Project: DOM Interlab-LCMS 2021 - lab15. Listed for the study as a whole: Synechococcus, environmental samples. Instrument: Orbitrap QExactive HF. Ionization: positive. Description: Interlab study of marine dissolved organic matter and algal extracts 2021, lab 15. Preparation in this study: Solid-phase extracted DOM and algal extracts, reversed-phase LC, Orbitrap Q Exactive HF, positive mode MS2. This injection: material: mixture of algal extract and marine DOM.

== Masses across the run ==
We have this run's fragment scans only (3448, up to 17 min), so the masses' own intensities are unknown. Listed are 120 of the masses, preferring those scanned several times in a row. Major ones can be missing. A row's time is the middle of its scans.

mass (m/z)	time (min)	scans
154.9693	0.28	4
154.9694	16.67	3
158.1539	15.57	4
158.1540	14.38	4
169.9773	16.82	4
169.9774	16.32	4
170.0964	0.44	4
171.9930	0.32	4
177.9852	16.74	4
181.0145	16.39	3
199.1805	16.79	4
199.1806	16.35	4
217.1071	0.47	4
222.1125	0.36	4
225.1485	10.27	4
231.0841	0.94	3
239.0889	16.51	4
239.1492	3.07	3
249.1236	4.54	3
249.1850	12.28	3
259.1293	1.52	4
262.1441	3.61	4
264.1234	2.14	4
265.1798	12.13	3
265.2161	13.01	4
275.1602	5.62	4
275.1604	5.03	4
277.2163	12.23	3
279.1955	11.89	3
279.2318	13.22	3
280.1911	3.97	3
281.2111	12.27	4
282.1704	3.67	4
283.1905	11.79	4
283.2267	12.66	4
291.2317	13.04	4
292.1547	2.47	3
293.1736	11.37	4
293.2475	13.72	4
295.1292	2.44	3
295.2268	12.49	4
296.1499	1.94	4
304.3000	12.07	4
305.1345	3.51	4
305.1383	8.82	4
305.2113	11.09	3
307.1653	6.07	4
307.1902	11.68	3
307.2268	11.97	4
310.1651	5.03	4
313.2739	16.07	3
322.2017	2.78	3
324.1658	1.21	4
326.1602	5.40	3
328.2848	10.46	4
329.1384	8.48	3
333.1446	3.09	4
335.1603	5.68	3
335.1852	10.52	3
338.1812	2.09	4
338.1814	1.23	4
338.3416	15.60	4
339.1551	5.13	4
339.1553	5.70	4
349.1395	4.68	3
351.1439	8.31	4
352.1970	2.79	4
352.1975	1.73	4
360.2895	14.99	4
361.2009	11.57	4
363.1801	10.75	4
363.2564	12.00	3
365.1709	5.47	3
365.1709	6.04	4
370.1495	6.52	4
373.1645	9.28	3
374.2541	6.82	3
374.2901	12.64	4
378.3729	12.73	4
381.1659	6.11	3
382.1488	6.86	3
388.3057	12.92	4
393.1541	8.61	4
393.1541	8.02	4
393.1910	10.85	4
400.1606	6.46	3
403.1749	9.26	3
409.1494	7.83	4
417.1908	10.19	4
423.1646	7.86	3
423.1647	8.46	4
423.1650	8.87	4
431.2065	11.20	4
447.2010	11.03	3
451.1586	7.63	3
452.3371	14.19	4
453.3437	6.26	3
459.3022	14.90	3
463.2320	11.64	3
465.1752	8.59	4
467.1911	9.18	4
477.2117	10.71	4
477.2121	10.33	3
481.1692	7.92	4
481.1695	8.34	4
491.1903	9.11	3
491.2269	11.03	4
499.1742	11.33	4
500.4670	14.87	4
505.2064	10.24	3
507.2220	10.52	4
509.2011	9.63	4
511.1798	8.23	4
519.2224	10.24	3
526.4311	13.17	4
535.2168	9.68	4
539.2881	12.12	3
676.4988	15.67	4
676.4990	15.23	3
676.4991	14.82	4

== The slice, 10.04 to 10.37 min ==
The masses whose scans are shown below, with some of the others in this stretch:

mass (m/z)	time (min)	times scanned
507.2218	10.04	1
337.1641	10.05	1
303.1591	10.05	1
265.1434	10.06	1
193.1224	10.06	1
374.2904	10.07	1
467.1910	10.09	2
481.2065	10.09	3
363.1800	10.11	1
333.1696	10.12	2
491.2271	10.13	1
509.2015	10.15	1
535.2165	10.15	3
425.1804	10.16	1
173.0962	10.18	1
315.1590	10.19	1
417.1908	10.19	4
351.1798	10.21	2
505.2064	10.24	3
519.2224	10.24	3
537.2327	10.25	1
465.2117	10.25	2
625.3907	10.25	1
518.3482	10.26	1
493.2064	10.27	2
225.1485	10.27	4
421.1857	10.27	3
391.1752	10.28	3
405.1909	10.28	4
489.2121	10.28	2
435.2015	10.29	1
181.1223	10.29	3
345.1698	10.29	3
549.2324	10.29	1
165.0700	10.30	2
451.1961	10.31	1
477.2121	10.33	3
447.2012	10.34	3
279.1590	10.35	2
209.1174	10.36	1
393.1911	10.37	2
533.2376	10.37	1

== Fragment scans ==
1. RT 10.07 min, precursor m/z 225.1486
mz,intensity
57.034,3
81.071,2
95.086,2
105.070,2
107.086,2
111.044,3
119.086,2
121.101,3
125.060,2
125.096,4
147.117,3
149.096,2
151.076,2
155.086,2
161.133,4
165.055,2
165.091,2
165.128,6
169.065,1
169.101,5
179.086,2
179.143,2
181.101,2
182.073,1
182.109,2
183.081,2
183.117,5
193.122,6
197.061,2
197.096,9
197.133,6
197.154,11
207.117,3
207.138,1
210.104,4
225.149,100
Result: Likely formula C13H20O3 ([M+H]+, ion C13H21O3+). (p = 0.84).
Peak formulas, by exact mass:
  225.149 C13H21O3+ precursor
  207.138 C13H19O2+ (loss of H2O)
  197.154 C12H21O2+ (loss of CO)
  193.122 C12H17O2+ (loss of CH4O)
  179.143 C12H19O+ (loss of CH2O2)
  165.128 C11H17O+ (loss of C2H4O2)
  165.091 C10H13O2+ (loss of C3H8O)
  161.133 C12H17+ (loss of CH2O2 + H2O)
  155.086 C12H11+
  151.076 C9H11O2+ (loss of C4H10O)
  149.096 C10H13O+ (loss of C3H8O2)
  147.117 C11H15+ (loss of C2H6O3)
  125.096 C8H13O+
  125.060 C7H9O2+
  121.101 C9H13+
  119.086 C9H11+
  111.044 C6H7O2+
  107.086 C8H11+
  105.070 C8H9+
  95.086 C7H11+
  81.071 C6H9+
  57.034 C3H5O+

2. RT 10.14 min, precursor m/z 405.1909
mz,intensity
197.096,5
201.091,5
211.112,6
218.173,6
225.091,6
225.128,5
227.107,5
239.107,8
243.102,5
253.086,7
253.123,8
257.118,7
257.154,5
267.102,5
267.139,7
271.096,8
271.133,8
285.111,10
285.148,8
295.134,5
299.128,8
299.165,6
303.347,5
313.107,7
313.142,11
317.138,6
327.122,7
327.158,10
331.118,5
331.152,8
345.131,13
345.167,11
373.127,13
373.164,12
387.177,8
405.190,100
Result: Likely formula C22H28O7 ([M+H]+, ion C22H29O7+). This scan alone may not settle the call. (p = 0.77).
Peak formulas, by exact mass:
  405.190 C22H29O7+ precursor
  373.164 C21H25O6+ (loss of CH4O)
  331.118 C18H19O6+ (loss of C4H10O)
  327.122 C19H19O5+
  317.138 C18H21O5+ (loss of C4H8O2)
  299.165 C19H23O3+
  299.128 C18H19O4+
  295.134 C19H19O3+
  271.133 C17H19O3+
  271.096 C16H15O4+
  267.139 C18H19O2+
  257.154 C17H21O2+
  257.118 C16H17O3+
  253.123 C17H17O2+
  243.102 C15H15O3+
  239.107 C16H15O2+
  227.107 C15H15O2+
  225.128 C16H17O+
  225.091 C15H13O2+
  211.112 C15H15O+
  201.091 C13H13O2+
  197.096 C14H13O+

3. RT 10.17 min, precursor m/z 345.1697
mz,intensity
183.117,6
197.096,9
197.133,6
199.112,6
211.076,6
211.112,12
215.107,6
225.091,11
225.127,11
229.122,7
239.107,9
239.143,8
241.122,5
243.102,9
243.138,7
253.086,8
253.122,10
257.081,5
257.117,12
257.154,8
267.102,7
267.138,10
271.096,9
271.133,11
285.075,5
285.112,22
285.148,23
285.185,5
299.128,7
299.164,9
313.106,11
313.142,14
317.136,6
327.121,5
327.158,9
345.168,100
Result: Ion formula C20H25O5+; adduct and structure open. (p = 0.99).
Peak formulas, by exact mass:
  345.168 C20H25O5+ precursor
  299.164 C19H23O3+ (loss of CH2O2)
  299.128 C18H19O4+ (loss of C2H6O)
  285.148 C18H21O3+ (loss of C2H4O2)
  285.112 C17H17O4+ (loss of C3H8O)
  271.133 C17H19O3+ (loss of C3H6O2)
  271.096 C16H15O4+ (loss of C4H10O)
  267.138 C18H19O2+ (loss of C2H6O3)
  267.102 C17H15O3+
  257.154 C17H21O2+ (loss of C3H4O3)
  257.117 C16H17O3+ (loss of C4H8O2)
  257.081 C15H13O4+ (loss of C5H12O)
  253.122 C17H17O2+ (loss of C3H8O3)
  243.138 C16H19O2+
  243.102 C15H15O3+
  241.122 C16H17O2+
  239.143 C17H19O+
  239.107 C16H15O2+
  229.122 C15H17O2+
  225.127 C16H17O+
  225.091 C15H13O2+
  215.107 C14H15O2+
  211.112 C15H15O+
  211.076 C14H11O2+
  199.112 C14H15O+
  197.133 C15H17+
  197.096 C14H13O+
  183.117 C14H15+

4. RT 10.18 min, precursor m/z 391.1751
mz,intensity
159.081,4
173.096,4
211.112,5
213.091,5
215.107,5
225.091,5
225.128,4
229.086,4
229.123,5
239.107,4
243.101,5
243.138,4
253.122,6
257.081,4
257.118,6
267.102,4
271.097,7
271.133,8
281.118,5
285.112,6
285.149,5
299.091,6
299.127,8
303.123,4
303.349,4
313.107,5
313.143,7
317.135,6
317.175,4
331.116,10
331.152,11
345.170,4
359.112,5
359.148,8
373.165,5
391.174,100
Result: Likely formula C21H26O7 ([M+H]+, ion C21H27O7+). (p = 0.91).
Peak formulas, by exact mass:
  391.174 C21H27O7+ precursor
  373.165 C21H25O6+ (loss of H2O)
  345.170 C20H25O5+ (loss of CH2O2)
  317.175 C19H25O4+ (loss of C2H2O3)
  313.143 C19H21O4+ (loss of C2H6O3)
  313.107 C18H17O5+
  303.123 C17H19O5+ (loss of C4H8O2)
  285.149 C18H21O3+
  285.112 C17H17O4+
  281.118 C18H17O3+
  271.133 C17H19O3+
  271.097 C16H15O4+
  257.118 C16H17O3+
  257.081 C15H13O4+
  253.122 C17H17O2+
  243.138 C16H19O2+
  243.101 C15H15O3+
  239.107 C16H15O2+
  229.123 C15H17O2+
  229.086 C14H13O3+
  225.128 C16H17O+
  225.091 C15H13O2+
  215.107 C14H15O2+
  213.091 C14H13O2+
  211.112 C15H15O+
  173.096 C12H13O+
  159.081 C11H11O+

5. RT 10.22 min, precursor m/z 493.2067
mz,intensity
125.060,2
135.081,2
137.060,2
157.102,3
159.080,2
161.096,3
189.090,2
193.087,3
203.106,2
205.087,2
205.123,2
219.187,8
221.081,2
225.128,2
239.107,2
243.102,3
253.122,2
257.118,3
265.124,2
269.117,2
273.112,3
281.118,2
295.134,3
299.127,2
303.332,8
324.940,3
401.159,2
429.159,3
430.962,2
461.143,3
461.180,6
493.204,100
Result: Precursor loses CH4O to 461.180. By mass alone: 157.102 C12H13+, 135.081 C9H11O+, 125.060 C7H9O2+.

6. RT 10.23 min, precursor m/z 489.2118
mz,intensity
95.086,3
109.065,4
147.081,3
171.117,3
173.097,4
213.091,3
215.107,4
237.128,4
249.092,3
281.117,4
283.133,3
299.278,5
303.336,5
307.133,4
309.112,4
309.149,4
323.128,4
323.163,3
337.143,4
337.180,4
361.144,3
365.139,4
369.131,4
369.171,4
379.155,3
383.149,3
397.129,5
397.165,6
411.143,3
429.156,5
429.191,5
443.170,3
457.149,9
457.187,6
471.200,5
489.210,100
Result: Ion formula probably C26H33O9+. (p = 0.81).
Peak formulas, by exact mass:
  489.210 C26H33O9+ precursor
  457.187 C25H29O8+ (loss of CH4O)
  443.170 C24H27O8+ (loss of C2H6O)
  429.191 C24H29O7+ (loss of C2H4O2)
  429.156 C23H25O8+ (loss of C3H8O)
  411.143 C23H23O7+
  397.165 C23H25O6+ (loss of C3H8O3)
  383.149 C22H23O6+
  379.155 C23H23O5+
  369.171 C22H25O5+
  361.144 C23H21O4+
  337.180 C22H25O3+
  337.143 C21H21O4+
  323.128 C20H19O4+
  309.149 C20H21O3+
  309.112 C19H17O4+
  307.133 C20H19O3+
  283.133 C18H19O3+
  281.117 C18H17O3+
  249.092 C17H13O2+
  237.128 C17H17O+
  215.107 C14H15O2+
  213.091 C14H13O2+
  173.097 C12H13O+
  171.117 C13H15+
  147.081 C10H11O+
  109.065 C7H9O+
  95.086 C7H11+

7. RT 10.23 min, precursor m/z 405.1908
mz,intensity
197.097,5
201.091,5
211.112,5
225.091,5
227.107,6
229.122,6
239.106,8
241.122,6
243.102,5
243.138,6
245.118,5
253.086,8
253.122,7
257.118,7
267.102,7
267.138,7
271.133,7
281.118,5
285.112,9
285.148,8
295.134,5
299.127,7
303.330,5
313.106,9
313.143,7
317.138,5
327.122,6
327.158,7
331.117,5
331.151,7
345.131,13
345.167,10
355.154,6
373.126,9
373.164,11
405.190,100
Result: Likely formula C22H28O7 ([M+H]+, ion C22H29O7+). This scan alone may not settle the call. (p = 0.77).
Peak formulas, by exact mass:
  405.190 C22H29O7+ precursor
  373.164 C21H25O6+ (loss of CH4O)
  355.154 C21H23O5+
  331.117 C18H19O6+ (loss of C4H10O)
  317.138 C18H21O5+ (loss of C4H8O2)
  295.134 C19H19O3+
  285.148 C18H21O3+
  285.112 C17H17O4+
  271.133 C17H19O3+
  267.138 C18H19O2+
  257.118 C16H17O3+
  253.122 C17H17O2+
  245.118 C15H17O3+
  243.138 C16H19O2+
  243.102 C15H15O3+
  241.122 C16H17O2+
  239.106 C16H15O2+
  227.107 C15H15O2+
  225.091 C15H13O2+
  211.112 C15H15O+
  201.091 C13H13O2+
  197.097 C14H13O+

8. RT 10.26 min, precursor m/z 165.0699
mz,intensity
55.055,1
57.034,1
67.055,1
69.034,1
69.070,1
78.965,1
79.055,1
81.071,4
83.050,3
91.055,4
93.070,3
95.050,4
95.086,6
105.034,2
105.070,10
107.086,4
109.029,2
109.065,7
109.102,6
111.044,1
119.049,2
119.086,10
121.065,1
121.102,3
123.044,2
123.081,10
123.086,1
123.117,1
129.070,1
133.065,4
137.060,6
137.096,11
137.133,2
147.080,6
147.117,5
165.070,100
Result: By mass alone: 91.055 C7H7+, 69.070 C5H9+, 57.034 C3H5O+, 55.055 C4H7+. Often a marker: 91.055 (benzyl or tropylium); isomers are possible.

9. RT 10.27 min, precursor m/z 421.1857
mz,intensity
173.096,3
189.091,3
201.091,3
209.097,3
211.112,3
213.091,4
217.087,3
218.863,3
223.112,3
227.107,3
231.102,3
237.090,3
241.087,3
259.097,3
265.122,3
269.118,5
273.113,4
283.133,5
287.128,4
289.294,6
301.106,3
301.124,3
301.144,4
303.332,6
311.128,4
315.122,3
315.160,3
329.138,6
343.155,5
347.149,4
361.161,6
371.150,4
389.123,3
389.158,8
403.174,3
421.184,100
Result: Likely formula C22H28O8 ([M+H]+, ion C22H29O8+). (p = 0.83).
Peak formulas, by exact mass:
  421.184 C22H29O8+ precursor
  371.150 C21H23O6+
  347.149 C19H23O6+ (loss of C3H6O2)
  343.155 C20H23O5+ (loss of C2H6O3)
  315.160 C19H23O4+
  311.128 C19H19O4+
  301.144 C18H21O4+
  287.128 C17H19O4+
  283.133 C18H19O3+
  273.113 C16H17O4+
  269.118 C17H17O3+
  259.097 C15H15O4+
  241.087 C15H13O3+
  231.102 C14H15O3+
  227.107 C15H15O2+
  223.112 C16H15O+
  217.087 C13H13O3+
  213.091 C14H13O2+
  211.112 C15H15O+
  209.097 C15H13O+
  201.091 C13H13O2+
  189.091 C12H13O2+
  173.096 C12H13O+

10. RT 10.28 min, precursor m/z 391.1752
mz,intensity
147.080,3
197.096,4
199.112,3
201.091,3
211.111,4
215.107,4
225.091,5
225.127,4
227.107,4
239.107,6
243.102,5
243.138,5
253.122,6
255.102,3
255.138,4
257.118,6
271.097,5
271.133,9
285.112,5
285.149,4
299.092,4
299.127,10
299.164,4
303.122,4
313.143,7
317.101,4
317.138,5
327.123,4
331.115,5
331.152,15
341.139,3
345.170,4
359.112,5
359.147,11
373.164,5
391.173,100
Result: Precursor loses H2O to 373.164, CH2O2 to 345.170, C6H12O6 to 211.111.

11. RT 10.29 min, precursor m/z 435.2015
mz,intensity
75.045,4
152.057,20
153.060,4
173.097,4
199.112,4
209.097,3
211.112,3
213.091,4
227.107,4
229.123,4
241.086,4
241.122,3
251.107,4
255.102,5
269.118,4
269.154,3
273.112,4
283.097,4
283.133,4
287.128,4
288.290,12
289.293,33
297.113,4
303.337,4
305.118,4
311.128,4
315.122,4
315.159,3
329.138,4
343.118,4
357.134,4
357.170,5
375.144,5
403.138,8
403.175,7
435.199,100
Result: Precursor loses CH4O to 403.175. By mass alone: 75.045 C3H7O2+.

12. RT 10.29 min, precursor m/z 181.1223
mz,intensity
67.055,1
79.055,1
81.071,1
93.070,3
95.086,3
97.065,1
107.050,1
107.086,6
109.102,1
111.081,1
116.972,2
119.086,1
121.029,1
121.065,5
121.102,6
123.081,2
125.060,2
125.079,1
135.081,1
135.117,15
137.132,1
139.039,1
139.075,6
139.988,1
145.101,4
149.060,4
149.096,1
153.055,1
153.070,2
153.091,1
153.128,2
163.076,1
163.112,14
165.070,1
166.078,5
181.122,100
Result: Likely Dihydroactinidiolide, CC1(C)CCCC2(C)OC(=O)C=C12 (C11H16O2, [M+H]+). (p = 0.81). Likely class: Benzofurans.
Ranked candidates for C11H16O2 [M+H]+:
  Dihydroactinidiolide, CC1(C)CCCC2(C)OC(=O)C=C12 (81%)
  none of these (19%)
Peak formulas, by exact mass:
  181.122 C11H17O2+ precursor
  163.112 C11H15O+ (loss of H2O)
  153.128 C10H17O+ (loss of CO)
  153.091 C9H13O2+ (loss of C2H4)
  149.096 C10H13O+ (loss of CH4O)
  145.101 C11H13+ (loss of 2 H2O)
  139.075 C8H11O2+ (loss of C3H6)
  137.132 C10H17+ (loss of CO2)
  135.117 C10H15+ (loss of CH2O2)
  135.081 C9H11O+ (loss of C2H6O)
  125.060 C7H9O2+ (loss of C4H8)
  123.081 C8H11O+ (loss of C3H6O)
  121.102 C9H13+ (loss of C2H4O2)
  121.065 C8H9O+ (loss of C3H8O)
  119.086 C9H11+ (loss of C2H6O2)
  111.081 C7H11O+ (loss of C4H6O)
  109.102 C8H13+ (loss of C3H4O2)
  107.086 C8H11+ (loss of C3H6O2)
  107.050 C7H7O+ (loss of C4H10O)
  97.065 C6H9O+ (loss of C5H8O)
  95.086 C7H11+ (loss of C4H6O2)
  93.070 C7H9+ (loss of C4H8O2)
  81.071 C6H9+
  79.055 C6H7+
  67.055 C5H7+

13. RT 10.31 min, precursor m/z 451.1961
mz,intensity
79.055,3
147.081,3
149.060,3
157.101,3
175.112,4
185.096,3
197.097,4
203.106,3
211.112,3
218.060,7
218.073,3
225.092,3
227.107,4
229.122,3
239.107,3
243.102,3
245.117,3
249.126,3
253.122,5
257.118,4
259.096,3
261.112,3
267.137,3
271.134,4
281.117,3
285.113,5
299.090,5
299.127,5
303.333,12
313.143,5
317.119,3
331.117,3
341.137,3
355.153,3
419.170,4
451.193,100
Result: Precursor loses CH4O to 419.170, C6H12O6 to 271.134. By mass alone: 157.101 C12H13+, 79.055 C6H7+.

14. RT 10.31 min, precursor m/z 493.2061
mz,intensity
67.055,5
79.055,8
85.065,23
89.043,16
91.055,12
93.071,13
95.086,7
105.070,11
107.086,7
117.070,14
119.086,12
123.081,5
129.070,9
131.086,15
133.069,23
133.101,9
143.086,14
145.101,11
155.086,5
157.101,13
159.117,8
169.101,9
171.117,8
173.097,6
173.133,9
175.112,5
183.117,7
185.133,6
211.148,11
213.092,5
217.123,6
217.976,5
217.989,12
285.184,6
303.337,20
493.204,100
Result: Precursor loses C12H20O10 to 169.101. By mass alone: 173.133 C13H17+, 171.117 C13H15+, 169.101 C13H13+, 159.117 C12H15+, 157.101 C12H13+, 155.086 C12H11+, 145.101 C11H13+, 143.086 C11H11+, 133.101 C10H13+, 131.086 C10H11+, 129.070 C10H9+, 123.081 C8H11O+, 119.086 C9H11+, 117.070 C9H9+, 107.086 C8H11+, 105.070 C8H9+, 95.086 C7H11+, 93.071 C7H9+, 91.055 C7H7+, 85.065 C5H9O+, 79.055 C6H7+, 67.055 C5H7+. Often a marker: 91.055 (benzyl or tropylium); isomers are possible.

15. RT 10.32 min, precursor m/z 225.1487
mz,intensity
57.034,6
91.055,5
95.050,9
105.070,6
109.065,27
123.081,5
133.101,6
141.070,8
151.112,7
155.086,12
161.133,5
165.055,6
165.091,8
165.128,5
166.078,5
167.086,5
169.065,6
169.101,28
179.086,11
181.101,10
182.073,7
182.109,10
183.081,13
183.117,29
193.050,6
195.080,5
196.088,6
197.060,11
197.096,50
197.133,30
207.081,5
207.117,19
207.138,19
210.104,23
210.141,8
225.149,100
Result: Likely formula C13H20O3 ([M+H]+, ion C13H21O3+).

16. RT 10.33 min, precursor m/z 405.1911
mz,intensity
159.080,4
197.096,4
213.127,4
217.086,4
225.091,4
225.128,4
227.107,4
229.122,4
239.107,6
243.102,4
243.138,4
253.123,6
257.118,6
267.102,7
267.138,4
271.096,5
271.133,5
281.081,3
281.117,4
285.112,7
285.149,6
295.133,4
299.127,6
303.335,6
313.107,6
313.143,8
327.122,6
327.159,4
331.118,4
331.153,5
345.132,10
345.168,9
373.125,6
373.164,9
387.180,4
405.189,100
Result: Likely formula C22H28O7 ([M+H]+, ion C22H29O7+). (p = 0.85).
Peak formulas, by exact mass:
  405.189 C22H29O7+ precursor
  387.180 C22H27O6+ (loss of H2O)
  373.164 C21H25O6+ (loss of CH4O)
  331.118 C18H19O6+ (loss of C4H10O)
  327.159 C20H23O4+ (loss of C2H6O3)
  327.122 C19H19O5+
  313.143 C19H21O4+ (loss of C3H8O3)
  299.127 C18H19O4+
  295.133 C19H19O3+
  285.149 C18H21O3+
  285.112 C17H17O4+
  271.133 C17H19O3+
  271.096 C16H15O4+
  267.138 C18H19O2+
  257.118 C16H17O3+
  253.123 C17H17O2+
  243.138 C16H19O2+
  243.102 C15H15O3+
  239.107 C16H15O2+
  229.122 C15H17O2+
  227.107 C15H15O2+
  225.128 C16H17O+
  225.091 C15H13O2+
  217.086 C13H13O3+
  213.127 C15H17O+
  197.096 C14H13O+
  159.080 C11H11O+

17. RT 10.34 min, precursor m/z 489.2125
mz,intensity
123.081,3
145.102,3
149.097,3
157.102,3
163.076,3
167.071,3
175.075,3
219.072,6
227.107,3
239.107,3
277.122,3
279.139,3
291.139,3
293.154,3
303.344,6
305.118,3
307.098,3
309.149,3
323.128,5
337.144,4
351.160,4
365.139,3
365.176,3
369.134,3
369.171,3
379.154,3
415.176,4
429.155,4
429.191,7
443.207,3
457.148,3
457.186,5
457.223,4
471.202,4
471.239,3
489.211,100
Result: Ion formula probably C26H33O9+. (p = 0.84).
Peak formulas, by exact mass:
  489.211 C26H33O9+ precursor
  471.202 C26H31O8+ (loss of H2O)
  457.186 C25H29O8+ (loss of CH4O)
  443.207 C25H31O7+ (loss of CH2O2)
  429.191 C24H29O7+ (loss of C2H4O2)
  429.155 C23H25O8+ (loss of C3H8O)
  415.176 C23H27O7+ (loss of C3H6O2)
  379.154 C23H23O5+
  369.171 C22H25O5+
  369.134 C21H21O6+
  365.176 C23H25O4+
  351.160 C22H23O4+
  337.144 C21H21O4+
  323.128 C20H19O4+
  309.149 C20H21O3+
  293.154 C20H21O2+
  291.139 C20H19O2+
  279.139 C19H19O2+
  277.122 C19H17O2+
  239.107 C16H15O2+
  227.107 C15H15O2+
  175.075 C11H11O2+
  167.071 C9H11O3+
  163.076 C10H11O2+
  157.102 C12H13+
  149.097 C10H13O+
  145.102 C11H13+
  123.081 C8H11O+

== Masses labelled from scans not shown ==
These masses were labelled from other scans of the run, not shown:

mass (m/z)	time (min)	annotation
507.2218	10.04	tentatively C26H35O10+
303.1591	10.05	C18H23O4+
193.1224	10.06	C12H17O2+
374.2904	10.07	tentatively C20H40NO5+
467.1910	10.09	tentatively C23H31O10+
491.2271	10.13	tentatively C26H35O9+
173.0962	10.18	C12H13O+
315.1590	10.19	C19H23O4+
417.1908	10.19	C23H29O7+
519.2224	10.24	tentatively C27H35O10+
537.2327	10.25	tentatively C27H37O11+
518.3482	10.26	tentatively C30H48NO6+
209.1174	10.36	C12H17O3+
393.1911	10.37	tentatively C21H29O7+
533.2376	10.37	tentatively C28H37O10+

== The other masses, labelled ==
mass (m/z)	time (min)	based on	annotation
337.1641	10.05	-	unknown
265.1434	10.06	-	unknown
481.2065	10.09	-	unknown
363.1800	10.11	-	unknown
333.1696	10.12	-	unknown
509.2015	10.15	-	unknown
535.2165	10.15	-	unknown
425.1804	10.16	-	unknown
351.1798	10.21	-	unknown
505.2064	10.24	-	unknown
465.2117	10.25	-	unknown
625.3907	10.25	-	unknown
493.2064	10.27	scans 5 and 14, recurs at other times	unknown (perhaps background, or a peak's tail)
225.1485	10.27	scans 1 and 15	probably C13H20O3 [M+H]+
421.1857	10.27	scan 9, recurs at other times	probably C22H28O8 [M+H]+ (perhaps background, or a peak's tail)
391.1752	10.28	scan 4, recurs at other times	probably C21H26O7 [M+H]+ (perhaps background, or a peak's tail)
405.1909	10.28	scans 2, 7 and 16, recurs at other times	probably C22H28O7 [M+H]+ (perhaps background, or a peak's tail)
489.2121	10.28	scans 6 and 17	tentatively C26H33O9+
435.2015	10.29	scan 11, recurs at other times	unknown (perhaps background, or a peak's tail)
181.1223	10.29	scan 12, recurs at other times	likely Dihydroactinidiolide, C11H16O2 [M+H]+ (perhaps background, or a peak's tail)
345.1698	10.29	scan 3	C20H25O5+
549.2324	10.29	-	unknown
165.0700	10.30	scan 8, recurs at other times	unknown (perhaps background, or a peak's tail)
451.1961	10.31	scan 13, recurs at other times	unknown (perhaps background, or a peak's tail)
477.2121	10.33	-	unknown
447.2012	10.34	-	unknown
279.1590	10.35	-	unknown